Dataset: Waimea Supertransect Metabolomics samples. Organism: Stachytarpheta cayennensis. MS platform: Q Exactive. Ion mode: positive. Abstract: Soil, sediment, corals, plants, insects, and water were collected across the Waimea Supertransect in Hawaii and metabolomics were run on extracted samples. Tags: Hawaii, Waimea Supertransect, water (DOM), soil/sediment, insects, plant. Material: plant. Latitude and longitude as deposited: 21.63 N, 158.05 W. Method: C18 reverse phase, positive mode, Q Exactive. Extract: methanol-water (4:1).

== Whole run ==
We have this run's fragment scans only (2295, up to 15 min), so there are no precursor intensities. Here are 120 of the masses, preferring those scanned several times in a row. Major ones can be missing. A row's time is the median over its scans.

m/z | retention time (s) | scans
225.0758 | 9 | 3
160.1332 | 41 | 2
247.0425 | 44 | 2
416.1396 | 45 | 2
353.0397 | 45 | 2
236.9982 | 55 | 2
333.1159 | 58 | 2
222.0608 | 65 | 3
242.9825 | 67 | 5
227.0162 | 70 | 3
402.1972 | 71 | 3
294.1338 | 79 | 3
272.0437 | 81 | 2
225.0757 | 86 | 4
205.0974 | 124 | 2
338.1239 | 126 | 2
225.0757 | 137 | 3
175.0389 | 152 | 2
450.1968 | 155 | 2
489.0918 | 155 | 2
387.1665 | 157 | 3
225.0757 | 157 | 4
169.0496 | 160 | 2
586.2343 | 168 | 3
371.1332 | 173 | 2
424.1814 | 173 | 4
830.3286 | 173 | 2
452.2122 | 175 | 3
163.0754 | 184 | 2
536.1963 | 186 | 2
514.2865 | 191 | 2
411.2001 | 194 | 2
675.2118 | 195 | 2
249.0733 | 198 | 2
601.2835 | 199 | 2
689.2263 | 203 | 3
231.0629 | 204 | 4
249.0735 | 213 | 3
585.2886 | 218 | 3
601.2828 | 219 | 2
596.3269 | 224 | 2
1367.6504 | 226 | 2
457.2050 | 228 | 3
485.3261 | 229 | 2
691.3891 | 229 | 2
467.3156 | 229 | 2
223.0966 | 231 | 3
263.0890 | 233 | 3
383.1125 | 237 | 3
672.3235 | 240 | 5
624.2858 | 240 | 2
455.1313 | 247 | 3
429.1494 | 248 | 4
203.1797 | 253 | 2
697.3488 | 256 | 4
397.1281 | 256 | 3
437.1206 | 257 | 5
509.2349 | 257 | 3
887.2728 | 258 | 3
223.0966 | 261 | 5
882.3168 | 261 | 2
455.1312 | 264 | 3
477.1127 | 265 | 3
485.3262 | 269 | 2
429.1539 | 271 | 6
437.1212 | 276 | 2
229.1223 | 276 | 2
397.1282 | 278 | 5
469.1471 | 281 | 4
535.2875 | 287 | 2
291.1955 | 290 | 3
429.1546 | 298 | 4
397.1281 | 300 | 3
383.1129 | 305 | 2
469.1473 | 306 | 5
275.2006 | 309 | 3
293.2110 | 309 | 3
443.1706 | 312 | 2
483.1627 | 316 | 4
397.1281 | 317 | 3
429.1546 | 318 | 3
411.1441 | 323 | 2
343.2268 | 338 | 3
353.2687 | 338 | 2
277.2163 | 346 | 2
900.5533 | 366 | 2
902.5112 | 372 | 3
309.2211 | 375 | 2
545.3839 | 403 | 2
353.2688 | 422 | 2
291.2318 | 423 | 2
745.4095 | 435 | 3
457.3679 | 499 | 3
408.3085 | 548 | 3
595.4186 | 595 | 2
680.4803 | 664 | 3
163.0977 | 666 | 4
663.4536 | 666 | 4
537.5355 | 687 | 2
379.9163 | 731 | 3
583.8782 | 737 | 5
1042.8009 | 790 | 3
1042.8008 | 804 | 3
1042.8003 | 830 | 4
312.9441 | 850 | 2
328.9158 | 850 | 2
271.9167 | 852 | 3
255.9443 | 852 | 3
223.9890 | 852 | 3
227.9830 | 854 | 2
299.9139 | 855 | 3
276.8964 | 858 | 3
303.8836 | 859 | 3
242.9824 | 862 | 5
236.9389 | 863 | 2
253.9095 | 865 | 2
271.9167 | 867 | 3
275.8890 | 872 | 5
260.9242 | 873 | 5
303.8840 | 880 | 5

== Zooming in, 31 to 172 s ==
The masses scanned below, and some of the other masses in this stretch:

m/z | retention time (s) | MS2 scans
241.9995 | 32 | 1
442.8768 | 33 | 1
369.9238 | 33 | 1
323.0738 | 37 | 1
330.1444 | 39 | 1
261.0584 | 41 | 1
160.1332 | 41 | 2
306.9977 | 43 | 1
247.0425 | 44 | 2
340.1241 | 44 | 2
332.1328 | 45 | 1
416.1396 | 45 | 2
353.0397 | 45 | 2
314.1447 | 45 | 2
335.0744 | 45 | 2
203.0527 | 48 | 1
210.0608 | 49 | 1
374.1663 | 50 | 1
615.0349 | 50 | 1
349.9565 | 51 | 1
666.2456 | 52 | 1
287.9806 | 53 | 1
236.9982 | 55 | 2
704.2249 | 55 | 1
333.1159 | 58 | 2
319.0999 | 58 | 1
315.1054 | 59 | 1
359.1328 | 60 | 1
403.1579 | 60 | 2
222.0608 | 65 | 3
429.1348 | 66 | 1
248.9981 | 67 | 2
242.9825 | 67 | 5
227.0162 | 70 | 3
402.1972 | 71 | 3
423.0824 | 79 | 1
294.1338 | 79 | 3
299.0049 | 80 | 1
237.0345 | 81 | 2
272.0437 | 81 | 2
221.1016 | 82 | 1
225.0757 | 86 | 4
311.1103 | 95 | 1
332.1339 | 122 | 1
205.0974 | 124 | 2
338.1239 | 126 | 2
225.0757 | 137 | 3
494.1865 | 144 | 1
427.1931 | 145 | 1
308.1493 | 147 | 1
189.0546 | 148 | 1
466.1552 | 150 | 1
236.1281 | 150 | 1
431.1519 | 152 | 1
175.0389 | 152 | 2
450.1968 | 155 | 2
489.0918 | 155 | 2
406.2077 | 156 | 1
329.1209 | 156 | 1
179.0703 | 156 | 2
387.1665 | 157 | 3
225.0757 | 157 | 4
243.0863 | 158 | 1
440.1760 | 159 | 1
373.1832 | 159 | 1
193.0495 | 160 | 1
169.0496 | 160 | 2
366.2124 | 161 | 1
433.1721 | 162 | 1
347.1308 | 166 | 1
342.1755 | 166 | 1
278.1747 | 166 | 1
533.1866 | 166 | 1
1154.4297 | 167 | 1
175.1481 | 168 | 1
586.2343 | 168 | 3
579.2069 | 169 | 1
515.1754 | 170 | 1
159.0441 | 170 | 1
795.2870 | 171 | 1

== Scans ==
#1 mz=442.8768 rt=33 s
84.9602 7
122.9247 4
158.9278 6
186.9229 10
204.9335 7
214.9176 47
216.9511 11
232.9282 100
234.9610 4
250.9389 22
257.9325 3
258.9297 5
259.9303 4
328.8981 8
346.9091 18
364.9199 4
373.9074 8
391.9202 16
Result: Reads as inorganic or metal-containing ion.

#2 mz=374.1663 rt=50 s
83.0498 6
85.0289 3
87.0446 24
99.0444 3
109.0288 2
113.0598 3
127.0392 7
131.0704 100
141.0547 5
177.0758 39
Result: Ion formula probably C13H28NO11+.
Fragment ions: m/z 83.0498 C5H7O+; m/z 87.0446 C4H7O2+; m/z 127.0392 C6H7O3+; m/z 131.0704 C6H11O3+; m/z 141.0547 C7H9O3+; m/z 177.0758 C7H13O5+

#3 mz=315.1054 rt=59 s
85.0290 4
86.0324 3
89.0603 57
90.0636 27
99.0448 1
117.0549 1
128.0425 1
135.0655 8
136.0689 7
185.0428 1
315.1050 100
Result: Ion formula probably C12H20NaO8+. Another ion of the same compound would help confirm this.
Fragment ions: m/z 85.0290 C4H5O2+; m/z 89.0603 C4H9O2+; m/z 135.0655 C5H11O4+; m/z 315.1050 C12H20NaO8+ precursor

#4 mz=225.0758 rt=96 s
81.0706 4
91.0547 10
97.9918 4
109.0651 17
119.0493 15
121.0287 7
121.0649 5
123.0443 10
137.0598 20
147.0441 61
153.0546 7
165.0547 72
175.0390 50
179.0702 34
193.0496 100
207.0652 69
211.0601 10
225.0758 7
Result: Ion C11H13O5+, likely [M+H]+ of C11H12O5; structure open.
Chance of each structure for C11H12O5 [M+H]+: COC1OC(=O)c2c(O)c(C)c(O)c(C)c21 (in silico) (7%); COC(=O)C1=COC2OCC34OC3CC1C24 (6%); COC(=O)c1c(C)cc(=O)c(O)c(O)c1C (4%); other (83%)
Fragment ions: m/z 81.0706 C6H9+; m/z 91.0547 C7H7+; m/z 109.0651 C7H9O+; m/z 119.0493 C8H7O+; m/z 121.0287 C7H5O2+; m/z 121.0649 C8H9O+; m/z 123.0443 C7H7O2+; m/z 137.0598 C8H9O2+ loss of C3H4O3; m/z 147.0441 C9H7O2+ loss of C2H6O3; m/z 153.0546 C8H9O3+ loss of C3H4O2; m/z 165.0547 C9H9O3+ loss of C2H4O2; m/z 175.0390 C10H7O3+; m/z 179.0702 C10H11O3+ loss of CH2O2; m/z 193.0496 C10H9O4+ loss of CH4O; m/z 207.0652 C11H11O4+ loss of H2O; m/z 211.0601 C10H11O5+ loss of CH2; m/z 225.0758 C11H13O5+ precursor

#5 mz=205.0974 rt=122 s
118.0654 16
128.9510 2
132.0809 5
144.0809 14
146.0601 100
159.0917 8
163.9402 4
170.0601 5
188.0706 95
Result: Tryptophan, C11H12N2O2, [M+H]+, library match (level 2). SMILES NC(Cc1c[nH]c2ccccc12)C(=O)O The isomer O=C(O)CNCc1c[nH]c2ccccc12 fits about as well.
Fragment ions: m/z 118.0654 C8H8N+ loss of C3H5NO2; m/z 132.0809 C9H10N+ loss of C2H3NO2; m/z 144.0809 C10H10N+ loss of CH3NO2; m/z 146.0601 C9H8NO+ loss of C2H5NO; m/z 159.0917 C10H11N2+ loss of CH2O2; m/z 170.0601 C11H8NO+ loss of H2O + NH3; m/z 188.0706 C11H10NO2+ loss of NH3

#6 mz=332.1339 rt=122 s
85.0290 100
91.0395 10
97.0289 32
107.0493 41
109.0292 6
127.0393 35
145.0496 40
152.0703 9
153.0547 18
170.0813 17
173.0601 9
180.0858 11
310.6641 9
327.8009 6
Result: The ion is C14H22NO8+. Likely class: Organooxygen compounds.
Fragment ions: m/z 85.0290 C4H5O2+; m/z 91.0395 C3H7O3+; m/z 97.0289 C5H5O2+; m/z 107.0493 C7H7O+; m/z 109.0292 C6H5O2+; m/z 127.0393 C6H7O3+; m/z 145.0496 C6H9O4+; m/z 152.0703 C8H10NO2+; m/z 153.0547 C8H9O3+; m/z 170.0813 C8H12NO3+; m/z 173.0601 C11H9O2+

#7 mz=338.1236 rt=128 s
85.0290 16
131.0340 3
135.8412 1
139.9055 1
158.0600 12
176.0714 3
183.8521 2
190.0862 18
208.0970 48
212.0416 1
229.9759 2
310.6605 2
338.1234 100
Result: The ion is C16H20NO7+.
Fragment ions: m/z 85.0290 C4H5O2+; m/z 131.0340 C5H7O4+; m/z 158.0600 C10H8NO+; m/z 176.0714 C10H10NO2+; m/z 190.0862 C11H12NO2+; m/z 208.0970 C11H14NO3+; m/z 338.1234 C16H20NO7+ precursor

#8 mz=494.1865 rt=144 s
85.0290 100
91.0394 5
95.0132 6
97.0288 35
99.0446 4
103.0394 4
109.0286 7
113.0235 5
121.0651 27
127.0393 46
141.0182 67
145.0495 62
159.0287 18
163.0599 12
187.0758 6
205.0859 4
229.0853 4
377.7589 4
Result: Ion C20H32NO13+, likely [M+NH4]+ of C20H28O13; structure open.
Fragment ions: m/z 85.0290 C4H5O2+; m/z 91.0394 C3H7O3+; m/z 95.0132 C5H3O2+; m/z 97.0288 C5H5O2+; m/z 99.0446 C5H7O2+; m/z 103.0394 C4H7O3+; m/z 109.0286 C6H5O2+; m/z 113.0235 C5H5O3+; m/z 121.0651 C8H9O+; m/z 127.0393 C6H7O3+; m/z 141.0182 C6H5O4+; m/z 145.0495 C6H9O4+; m/z 159.0287 C6H7O5+; m/z 163.0599 C6H11O5+; m/z 187.0758 C12H11O2+

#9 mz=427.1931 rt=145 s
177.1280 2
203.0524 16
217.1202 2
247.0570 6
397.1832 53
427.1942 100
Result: Ion C19H32NaO9+, likely [M+Na]+ of C19H32O9; structure open.
Fragment ions: m/z 177.1280 C12H17O+; m/z 203.0524 C6H12NaO6+; m/z 397.1832 C18H30NaO8+ loss of CH2O; m/z 427.1942 C19H32NaO9+ precursor

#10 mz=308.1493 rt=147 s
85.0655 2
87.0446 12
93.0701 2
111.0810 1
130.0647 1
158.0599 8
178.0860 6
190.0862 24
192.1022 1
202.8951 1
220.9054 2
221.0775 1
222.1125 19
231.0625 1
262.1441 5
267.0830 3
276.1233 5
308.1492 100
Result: The ion is C16H22NO5+.
Fragment ions: m/z 85.0655 C5H9O+; m/z 87.0446 C4H7O2+; m/z 93.0701 C7H9+; m/z 111.0810 C7H11O+; m/z 158.0599 C10H8NO+; m/z 178.0860 C10H12NO2+; m/z 190.0862 C11H12NO2+; m/z 192.1022 C11H14NO2+; m/z 222.1125 C12H16NO3+ loss of C4H6O2; m/z 262.1441 C15H20NO3+ loss of CH2O2; m/z 276.1233 C15H18NO4+ loss of CH4O; m/z 308.1492 C16H22NO5+ precursor

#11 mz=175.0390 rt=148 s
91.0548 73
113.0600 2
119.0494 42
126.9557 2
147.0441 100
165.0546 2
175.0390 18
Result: The ion is C10H7O3+.
Fragment ions: m/z 91.0548 C7H7+ loss of C3O3; m/z 119.0494 C8H7O+ loss of C2O2; m/z 147.0441 C9H7O2+ loss of CO; m/z 175.0390 C10H7O3+ precursor

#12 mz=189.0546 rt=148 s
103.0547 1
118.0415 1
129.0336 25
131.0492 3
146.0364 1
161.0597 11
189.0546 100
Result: The ion is C11H9O3+.
Fragment ions: m/z 129.0336 C9H5O+ loss of C2H4O2; m/z 131.0492 C9H7O+ loss of C2H2O2; m/z 161.0597 C10H9O2+ loss of CO; m/z 189.0546 C11H9O3+ precursor

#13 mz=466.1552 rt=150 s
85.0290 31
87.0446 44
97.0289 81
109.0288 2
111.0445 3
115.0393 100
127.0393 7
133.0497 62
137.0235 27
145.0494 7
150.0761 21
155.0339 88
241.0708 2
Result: The ion is C18H28NO13+.
Fragment ions: m/z 85.0290 C4H5O2+; m/z 87.0446 C4H7O2+; m/z 97.0289 C5H5O2+; m/z 115.0393 C5H7O3+; m/z 127.0393 C6H7O3+; m/z 133.0497 C5H9O4+; m/z 137.0235 C7H5O3+; m/z 145.0494 C6H9O4+; m/z 150.0761 C5H12NO4+; m/z 155.0339 C7H7O4+

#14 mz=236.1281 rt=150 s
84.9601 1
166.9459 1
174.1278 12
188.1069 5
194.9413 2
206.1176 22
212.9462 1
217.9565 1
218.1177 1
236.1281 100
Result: Ion C13H18NO3+, likely [M+H]+ of C13H17NO3; structure open.
Fragment ions: m/z 174.1278 C12H16N+ loss of CH2O3; m/z 188.1069 C12H14NO+ loss of CH4O2; m/z 206.1176 C12H16NO2+ loss of CH2O; m/z 218.1177 C13H16NO2+ loss of H2O; m/z 236.1281 C13H18NO3+ precursor

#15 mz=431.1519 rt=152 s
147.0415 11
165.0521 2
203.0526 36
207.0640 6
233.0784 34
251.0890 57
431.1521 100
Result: Ion C17H28NaO11+, likely [M+Na]+ of C17H28O11; structure open. Likely class: Prenol lipids.
Fragment ions: m/z 147.0415 C7H8NaO2+; m/z 203.0526 C6H12NaO6+; m/z 207.0640 C9H12NaO4+; m/z 233.0784 C11H14NaO4+; m/z 251.0890 C11H16NaO5+; m/z 431.1521 C17H28NaO11+ precursor

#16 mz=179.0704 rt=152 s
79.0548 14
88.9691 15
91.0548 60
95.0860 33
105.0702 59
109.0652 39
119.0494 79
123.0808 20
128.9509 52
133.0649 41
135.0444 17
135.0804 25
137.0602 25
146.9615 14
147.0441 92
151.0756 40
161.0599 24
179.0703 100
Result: The ion is C10H11O3+.
Fragment ions: m/z 79.0548 C6H7+; m/z 91.0548 C7H7+ loss of C3H4O3; m/z 95.0860 C7H11+ loss of C3O3; m/z 105.0702 C8H9+ loss of C2H2O3; m/z 109.0652 C7H9O+ loss of C3H2O2; m/z 119.0494 C8H7O+ loss of C2H4O2; m/z 123.0808 C8H11O+ loss of C2O2; m/z 133.0649 C9H9O+ loss of CH2O2; m/z 135.0444 C8H7O2+ loss of C2H4O; m/z 135.0804 C9H11O+ loss of CO2; m/z 137.0602 C8H9O2+ loss of C2H2O; m/z 147.0441 C9H7O2+ loss of CH4O; m/z 151.0756 C9H11O2+ loss of CO; m/z 161.0599 C10H9O2+ loss of H2O; m/z 179.0703 C10H11O3+ precursor

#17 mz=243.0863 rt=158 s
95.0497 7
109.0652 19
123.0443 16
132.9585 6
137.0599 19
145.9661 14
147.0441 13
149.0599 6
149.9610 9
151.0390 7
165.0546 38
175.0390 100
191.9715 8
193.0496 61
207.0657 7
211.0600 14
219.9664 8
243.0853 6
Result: The ion is C11H15O6+.
Fragment ions: m/z 95.0497 C6H7O+; m/z 109.0652 C7H9O+; m/z 123.0443 C7H7O2+; m/z 137.0599 C8H9O2+; m/z 147.0441 C9H7O2+; m/z 149.0599 C9H9O2+ loss of C2H6O4; m/z 151.0390 C8H7O3+ loss of C3H8O3; m/z 165.0546 C9H9O3+ loss of C2H6O3; m/z 175.0390 C10H7O3+; m/z 193.0496 C10H9O4+; m/z 207.0657 C11H11O4+ loss of 2 H2O; m/z 211.0600 C10H11O5+ loss of CH4O; m/z 243.0853 C11H15O6+ precursor

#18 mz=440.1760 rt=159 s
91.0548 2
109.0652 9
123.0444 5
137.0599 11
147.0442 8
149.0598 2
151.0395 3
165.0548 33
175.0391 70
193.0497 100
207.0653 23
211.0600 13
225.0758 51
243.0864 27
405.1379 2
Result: Ion C17H30NO12+, likely [M+NH4]+ of C17H26O12; structure open.
Chance of each structure for C17H26O12 [M+NH4]+: Lamiide, COC(=O)C1=COC(OC2OC(CO)C(O)C(O)C2O)C2C1(O)CC(O)C2(C)O (15%); COC(=O)C1=COC(OC2OC(CO)C(O)C(O)C2O)C2C(C)(O)CC(O)C12O (5%); COC(=O)C1=COC(OC2OC(CO)C(O)C(O)C2O)C2C(C)C(O)C(O)C12O (3%); other (77%)
Fragment ions: m/z 109.0652 C7H9O+; m/z 123.0444 C7H7O2+; m/z 137.0599 C8H9O2+; m/z 147.0442 C9H7O2+; m/z 165.0548 C9H9O3+; m/z 175.0391 C10H7O3+; m/z 193.0497 C10H9O4+; m/z 207.0653 C11H11O4+; m/z 211.0600 C10H11O5+; m/z 225.0758 C11H13O5+; m/z 243.0864 C11H15O6+

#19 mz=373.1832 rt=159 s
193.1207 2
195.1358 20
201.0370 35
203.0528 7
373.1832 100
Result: Ion C16H30NaO8+, likely [M+Na]+ of C16H30O8; structure open.
Fragment ions: m/z 193.1207 C10H18NaO2+; m/z 195.1358 C10H20NaO2+; m/z 201.0370 C6H10NaO6+; m/z 203.0528 C6H12NaO6+; m/z 373.1832 C16H30NaO8+ precursor

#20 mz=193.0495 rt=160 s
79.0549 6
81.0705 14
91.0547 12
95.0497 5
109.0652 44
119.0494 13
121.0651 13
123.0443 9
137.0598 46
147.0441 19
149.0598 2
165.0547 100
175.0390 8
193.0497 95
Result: The ion is C10H9O4+. Possibly formed in the source.
Fragment ions: m/z 79.0549 C6H7+; m/z 91.0547 C7H7+; m/z 95.0497 C6H7O+ loss of C4H2O3; m/z 109.0652 C7H9O+ loss of C3O3; m/z 119.0494 C8H7O+ loss of C2H2O3; m/z 121.0651 C8H9O+ loss of C2O3; m/z 123.0443 C7H7O2+ loss of C3H2O2; m/z 137.0598 C8H9O2+ loss of C2O2; m/z 147.0441 C9H7O2+ loss of CH2O2; m/z 165.0547 C9H9O3+ loss of CO; m/z 175.0390 C10H7O3+ loss of H2O; m/z 193.0497 C10H9O4+ precursor

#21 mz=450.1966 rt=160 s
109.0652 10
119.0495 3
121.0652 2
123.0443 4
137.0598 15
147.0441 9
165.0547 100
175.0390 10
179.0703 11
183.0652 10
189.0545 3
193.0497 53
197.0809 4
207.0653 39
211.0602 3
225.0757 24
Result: Ion C19H32NO11+, likely [M+NH4]+ of C19H28O11; structure open.
Chance of each structure for C19H28O11 [M+NH4]+: CCOC1C=C(CO)C2C(OC3OC(CO)C(O)C(O)C3O)OC=C(C(=O)OC)C12 (16%); CCOC1C=C(C)C2C(OC3OC(CO)C(O)C(O)C3O)OC=C(C(=O)OC)C12O (11%); CCOC1C2C(C(=O)OC)=COC(OC3OC(CO)C(O)C(O)C3O)C2C2(C)OC12 (in silico) (6%); CC=C1C(OC2OC(CO)C(O)C(O)C2O)OC=C(C(=O)OC)C1CC(=O)OCC (6%); other (61%)
Fragment ions: m/z 109.0652 C7H9O+; m/z 123.0443 C7H7O2+; m/z 137.0598 C8H9O2+; m/z 147.0441 C9H7O2+; m/z 165.0547 C9H9O3+; m/z 175.0390 C10H7O3+; m/z 179.0703 C10H11O3+; m/z 183.0652 C9H11O4+; m/z 193.0497 C10H9O4+; m/z 197.0809 C10H13O4+; m/z 207.0653 C11H11O4+; m/z 225.0757 C11H13O5+

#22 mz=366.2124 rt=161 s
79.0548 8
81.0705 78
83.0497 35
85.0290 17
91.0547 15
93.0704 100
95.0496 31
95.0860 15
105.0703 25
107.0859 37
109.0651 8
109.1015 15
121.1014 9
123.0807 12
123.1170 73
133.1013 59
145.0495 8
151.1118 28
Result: Level 3: related to the [M+NH4]+ ion of [(2S,3R,4S,5S,6R)-3,4,5-trihydroxy-6-(hydroxymethyl)oxan-2-yl] (2E,6E)-8-hydroxy-2,6-dimethylocta-2,6-dienoate, CC(=CCO)CCC=C(C)C(=O)OC1OC(CO)C(O)C(O)C1O, with +H2 (+2.0157 Da). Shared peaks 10, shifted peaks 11. So [M+NH4]+ of C16H28O8. The formula is firmer than the structure.
Fragment ions: m/z 79.0548 C6H7+; m/z 81.0705 C6H9+; m/z 83.0497 C5H7O+; m/z 85.0290 C4H5O2+; m/z 91.0547 C7H7+; m/z 93.0704 C7H9+; m/z 95.0496 C6H7O+; m/z 95.0860 C7H11+; m/z 105.0703 C8H9+; m/z 107.0859 C8H11+; m/z 109.1015 C8H13+; m/z 121.1014 C9H13+; m/z 123.0807 C8H11O+; m/z 123.1170 C9H15+; m/z 133.1013 C10H13+; m/z 151.1118 C10H15O+

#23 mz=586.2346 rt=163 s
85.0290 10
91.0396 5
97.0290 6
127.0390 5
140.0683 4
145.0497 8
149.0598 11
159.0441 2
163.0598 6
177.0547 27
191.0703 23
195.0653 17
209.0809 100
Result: Ion C23H40NO16+, likely [M+NH4]+ of C23H36O16; structure open.
Chance of each structure for C23H36O16 [M+NH4]+: COC(=O)C1=COC(OC2OC(COC3OC(CO)C(O)C(O)C3O)C(O)C(O)C2O)C2C(C)(O)CCC12O (12%); COC(=O)C1=COC(OC2OC(COC3OC(CO)C(O)C(O)C3O)C(O)C(O)C2O)C2C(C)C(O)CC12O (6%); other (82%)
Fragment ions: m/z 85.0290 C4H5O2+; m/z 91.0396 C3H7O3+; m/z 97.0290 C5H5O2+; m/z 127.0390 C6H7O3+; m/z 145.0497 C6H9O4+; m/z 149.0598 C9H9O2+; m/z 163.0598 C6H11O5+; m/z 177.0547 C10H9O3+; m/z 191.0703 C11H11O3+; m/z 195.0653 C10H11O4+; m/z 209.0809 C11H13O4+

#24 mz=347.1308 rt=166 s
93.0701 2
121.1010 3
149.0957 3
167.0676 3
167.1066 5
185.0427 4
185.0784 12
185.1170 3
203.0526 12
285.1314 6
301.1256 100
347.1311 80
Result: Ion C13H24NaO9+, likely [M+Na]+ of C13H24O9; structure open.
Chance of each structure for C13H24O9 [M+Na]+: O=C(O)C(O)CCCCCOC1OC(CO)C(O)C(O)C1O (in silico) (11%); other (89%)
Fragment ions: m/z 167.1066 C10H15O2+; m/z 185.0784 C7H14NaO4+; m/z 203.0526 C6H12NaO6+; m/z 285.1314 C12H22NaO6+ loss of CH2O3; m/z 301.1256 C12H22NaO7+ loss of CH2O2; m/z 347.1311 C13H24NaO9+ precursor

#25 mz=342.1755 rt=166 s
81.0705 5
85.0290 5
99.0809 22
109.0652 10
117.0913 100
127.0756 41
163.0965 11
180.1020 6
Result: Appears at about the same time as scan 24, and the two masses fit one molecule, C13H24O9, as [M+Na]+ there and [M+NH4]+ here. So this ion is probably C13H28NO9+.
Fragment ions: m/z 81.0705 C6H9+; m/z 85.0290 C4H5O2+; m/z 99.0809 C6H11O+; m/z 109.0652 C7H9O+; m/z 117.0913 C6H13O2+; m/z 127.0756 C7H11O2+; m/z 163.0965 C7H15O4+; m/z 180.1020 C10H14NO2+

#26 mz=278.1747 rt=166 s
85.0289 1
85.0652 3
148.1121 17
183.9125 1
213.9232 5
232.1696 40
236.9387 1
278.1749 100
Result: The ion is C16H24NO3+.
Fragment ions: m/z 85.0652 C5H9O+; m/z 148.1121 C10H14N+; m/z 232.1696 C15H22NO+ loss of CH2O2; m/z 278.1749 C16H24NO3+ precursor

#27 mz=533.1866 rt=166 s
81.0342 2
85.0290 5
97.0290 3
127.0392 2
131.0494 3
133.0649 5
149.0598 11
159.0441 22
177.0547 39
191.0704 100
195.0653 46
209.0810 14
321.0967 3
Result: The ion is C23H33O14+.
Fragment ions: m/z 85.0290 C4H5O2+; m/z 133.0649 C9H9O+; m/z 149.0598 C9H9O2+; m/z 159.0441 C10H7O2+; m/z 177.0547 C10H9O3+; m/z 191.0704 C11H11O3+; m/z 195.0653 C10H11O4+; m/z 209.0810 C11H13O4+

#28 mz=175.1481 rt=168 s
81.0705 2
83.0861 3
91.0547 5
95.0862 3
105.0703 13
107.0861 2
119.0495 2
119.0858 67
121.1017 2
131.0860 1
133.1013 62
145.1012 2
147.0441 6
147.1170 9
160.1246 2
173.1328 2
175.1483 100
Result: The ion is C13H19+.
Chance of each structure for C13H20O [M+H-H2O]+: 2,5,5-trimethyl-1,3,6,7-tetrahydronaphthalen-2-ol, CC1(O)CC=C2C(=CCCC2(C)C)C1 (12%); CC1=CC2=CC(O)CC(C)(C)C2CC1 (in silico) (3%); other (85%)
Fragment ions: m/z 83.0861 C6H11+ loss of C7H8; m/z 91.0547 C7H7+ loss of C6H12; m/z 95.0862 C7H11+ loss of C6H8; m/z 105.0703 C8H9+ loss of C5H10; m/z 119.0858 C9H11+ loss of C4H8; m/z 133.1013 C10H13+ loss of C3H6; m/z 147.1170 C11H15+ loss of C2H4; m/z 175.1483 C13H19+ precursor

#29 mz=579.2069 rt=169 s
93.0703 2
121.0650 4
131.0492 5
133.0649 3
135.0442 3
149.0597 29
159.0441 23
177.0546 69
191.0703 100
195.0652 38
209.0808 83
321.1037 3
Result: The ion is C28H35O13+.
Fragment ions: m/z 121.0650 C8H9O+; m/z 131.0492 C9H7O+; m/z 149.0597 C9H9O2+; m/z 159.0441 C10H7O2+; m/z 177.0546 C10H9O3+; m/z 191.0703 C11H11O3+; m/z 195.0652 C10H11O4+; m/z 209.0808 C11H13O4+

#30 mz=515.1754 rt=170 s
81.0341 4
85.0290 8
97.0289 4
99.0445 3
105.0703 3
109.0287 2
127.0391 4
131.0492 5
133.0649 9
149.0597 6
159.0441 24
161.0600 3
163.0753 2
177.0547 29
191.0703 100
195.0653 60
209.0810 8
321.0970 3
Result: The ion is C23H31O13+.
Fragment ions: m/z 85.0290 C4H5O2+; m/z 97.0289 C5H5O2+; m/z 127.0391 C6H7O3+; m/z 131.0492 C9H7O+; m/z 133.0649 C9H9O+; m/z 149.0597 C9H9O2+; m/z 159.0441 C10H7O2+; m/z 177.0547 C10H9O3+; m/z 191.0703 C11H11O3+; m/z 195.0653 C10H11O4+; m/z 209.0810 C11H13O4+

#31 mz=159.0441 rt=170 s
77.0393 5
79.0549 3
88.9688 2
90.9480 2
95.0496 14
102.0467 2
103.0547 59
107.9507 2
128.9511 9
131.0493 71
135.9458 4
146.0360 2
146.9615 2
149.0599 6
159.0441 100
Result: The ion is C10H7O2+.
Fragment ions: m/z 77.0393 C6H5+ loss of C4H2O2; m/z 103.0547 C8H7+ loss of C2O2; m/z 131.0493 C9H7O+ loss of CO; m/z 159.0441 C10H7O2+ precursor

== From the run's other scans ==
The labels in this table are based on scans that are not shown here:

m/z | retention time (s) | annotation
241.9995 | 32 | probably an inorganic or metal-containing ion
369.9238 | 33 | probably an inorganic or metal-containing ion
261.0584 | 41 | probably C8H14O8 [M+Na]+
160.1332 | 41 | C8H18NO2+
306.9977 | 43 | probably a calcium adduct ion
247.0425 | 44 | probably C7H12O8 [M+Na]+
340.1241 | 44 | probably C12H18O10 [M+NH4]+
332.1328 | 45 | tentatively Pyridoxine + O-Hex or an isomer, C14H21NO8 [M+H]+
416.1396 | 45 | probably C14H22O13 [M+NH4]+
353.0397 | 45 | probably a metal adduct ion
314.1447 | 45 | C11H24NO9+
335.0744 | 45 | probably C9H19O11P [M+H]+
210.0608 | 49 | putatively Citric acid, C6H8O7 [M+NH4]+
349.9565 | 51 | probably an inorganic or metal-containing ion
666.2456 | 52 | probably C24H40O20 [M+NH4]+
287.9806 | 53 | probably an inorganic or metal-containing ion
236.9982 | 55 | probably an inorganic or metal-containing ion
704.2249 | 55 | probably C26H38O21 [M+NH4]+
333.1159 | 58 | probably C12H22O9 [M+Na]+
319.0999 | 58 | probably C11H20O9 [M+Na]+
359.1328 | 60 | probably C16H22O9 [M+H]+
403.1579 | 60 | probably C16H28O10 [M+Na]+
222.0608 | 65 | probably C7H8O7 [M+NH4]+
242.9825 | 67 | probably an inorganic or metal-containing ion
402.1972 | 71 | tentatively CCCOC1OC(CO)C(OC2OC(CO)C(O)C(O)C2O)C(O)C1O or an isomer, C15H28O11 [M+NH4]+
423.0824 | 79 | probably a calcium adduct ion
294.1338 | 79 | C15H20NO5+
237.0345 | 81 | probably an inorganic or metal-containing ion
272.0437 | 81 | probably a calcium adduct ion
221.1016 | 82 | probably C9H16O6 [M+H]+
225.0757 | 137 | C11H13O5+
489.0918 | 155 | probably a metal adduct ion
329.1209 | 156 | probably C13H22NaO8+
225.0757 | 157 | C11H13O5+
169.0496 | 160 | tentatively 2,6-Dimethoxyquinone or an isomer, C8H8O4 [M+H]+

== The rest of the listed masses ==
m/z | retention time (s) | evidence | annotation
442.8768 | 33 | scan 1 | probably an inorganic or metal-containing ion
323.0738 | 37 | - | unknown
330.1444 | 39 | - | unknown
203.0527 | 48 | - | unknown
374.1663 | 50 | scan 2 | tentatively C13H28NO11+
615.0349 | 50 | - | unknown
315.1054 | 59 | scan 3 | tentatively C12H20NaO8+
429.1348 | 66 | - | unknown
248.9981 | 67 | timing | probably [M+2Na-H]+ of the molecule that gives 222.0608 (C7H8O7)
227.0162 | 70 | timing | probably [M+Na]+ of the molecule that gives 222.0608 (C7H8O7)
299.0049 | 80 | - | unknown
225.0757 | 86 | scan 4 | probably C11H12O5 [M+H]+
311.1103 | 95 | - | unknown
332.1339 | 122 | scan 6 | C14H22NO8+
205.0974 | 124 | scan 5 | putatively Tryptophan or an isomer, C11H12N2O2 [M+H]+
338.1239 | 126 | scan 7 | C16H20NO7+
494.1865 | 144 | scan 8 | probably C20H28O13 [M+NH4]+
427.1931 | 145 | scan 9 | probably C19H32O9 [M+Na]+
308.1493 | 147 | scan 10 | C16H22NO5+
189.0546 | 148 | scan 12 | C11H9O3+
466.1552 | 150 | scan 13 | C18H28NO13+
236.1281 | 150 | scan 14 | probably C13H17NO3 [M+H]+
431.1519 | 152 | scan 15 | probably C17H28O11 [M+Na]+
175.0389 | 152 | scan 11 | C10H7O3+
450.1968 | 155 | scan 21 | probably C19H28O11 [M+NH4]+
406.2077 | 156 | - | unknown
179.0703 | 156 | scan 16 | C10H11O3+
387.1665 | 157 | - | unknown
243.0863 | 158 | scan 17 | C11H15O6+
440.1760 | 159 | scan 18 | probably C17H26O12 [M+NH4]+
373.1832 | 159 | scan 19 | probably C16H30O8 [M+Na]+
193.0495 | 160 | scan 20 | C10H9O4+
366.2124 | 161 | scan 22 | probably C16H28O8 [M+NH4]+
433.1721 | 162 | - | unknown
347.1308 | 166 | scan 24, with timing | probably [M+Na]+ of the molecule that gives 342.1755 (C13H24O9)
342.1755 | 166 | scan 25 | probably C13H24O9 [M+NH4]+
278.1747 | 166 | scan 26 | C16H24NO3+
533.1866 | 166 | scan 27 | C23H33O14+
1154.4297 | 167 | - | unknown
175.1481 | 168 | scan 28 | C13H19+
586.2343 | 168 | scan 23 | probably C23H36O16 [M+NH4]+
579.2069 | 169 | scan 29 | C28H35O13+
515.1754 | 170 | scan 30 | C23H31O13+
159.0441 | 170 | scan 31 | C10H7O2+
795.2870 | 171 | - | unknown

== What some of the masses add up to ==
- At 65 s, 3 masses probably come from one molecule, C7H8O7: 222.0608 [M+NH4]+, 227.0162 [M+Na]+ and 248.9981 [M+2Na-H]+.
- At 166 s, 2 masses probably come from one molecule, C13H24O9: 342.1755 [M+NH4]+ and 347.1308 [M+Na]+.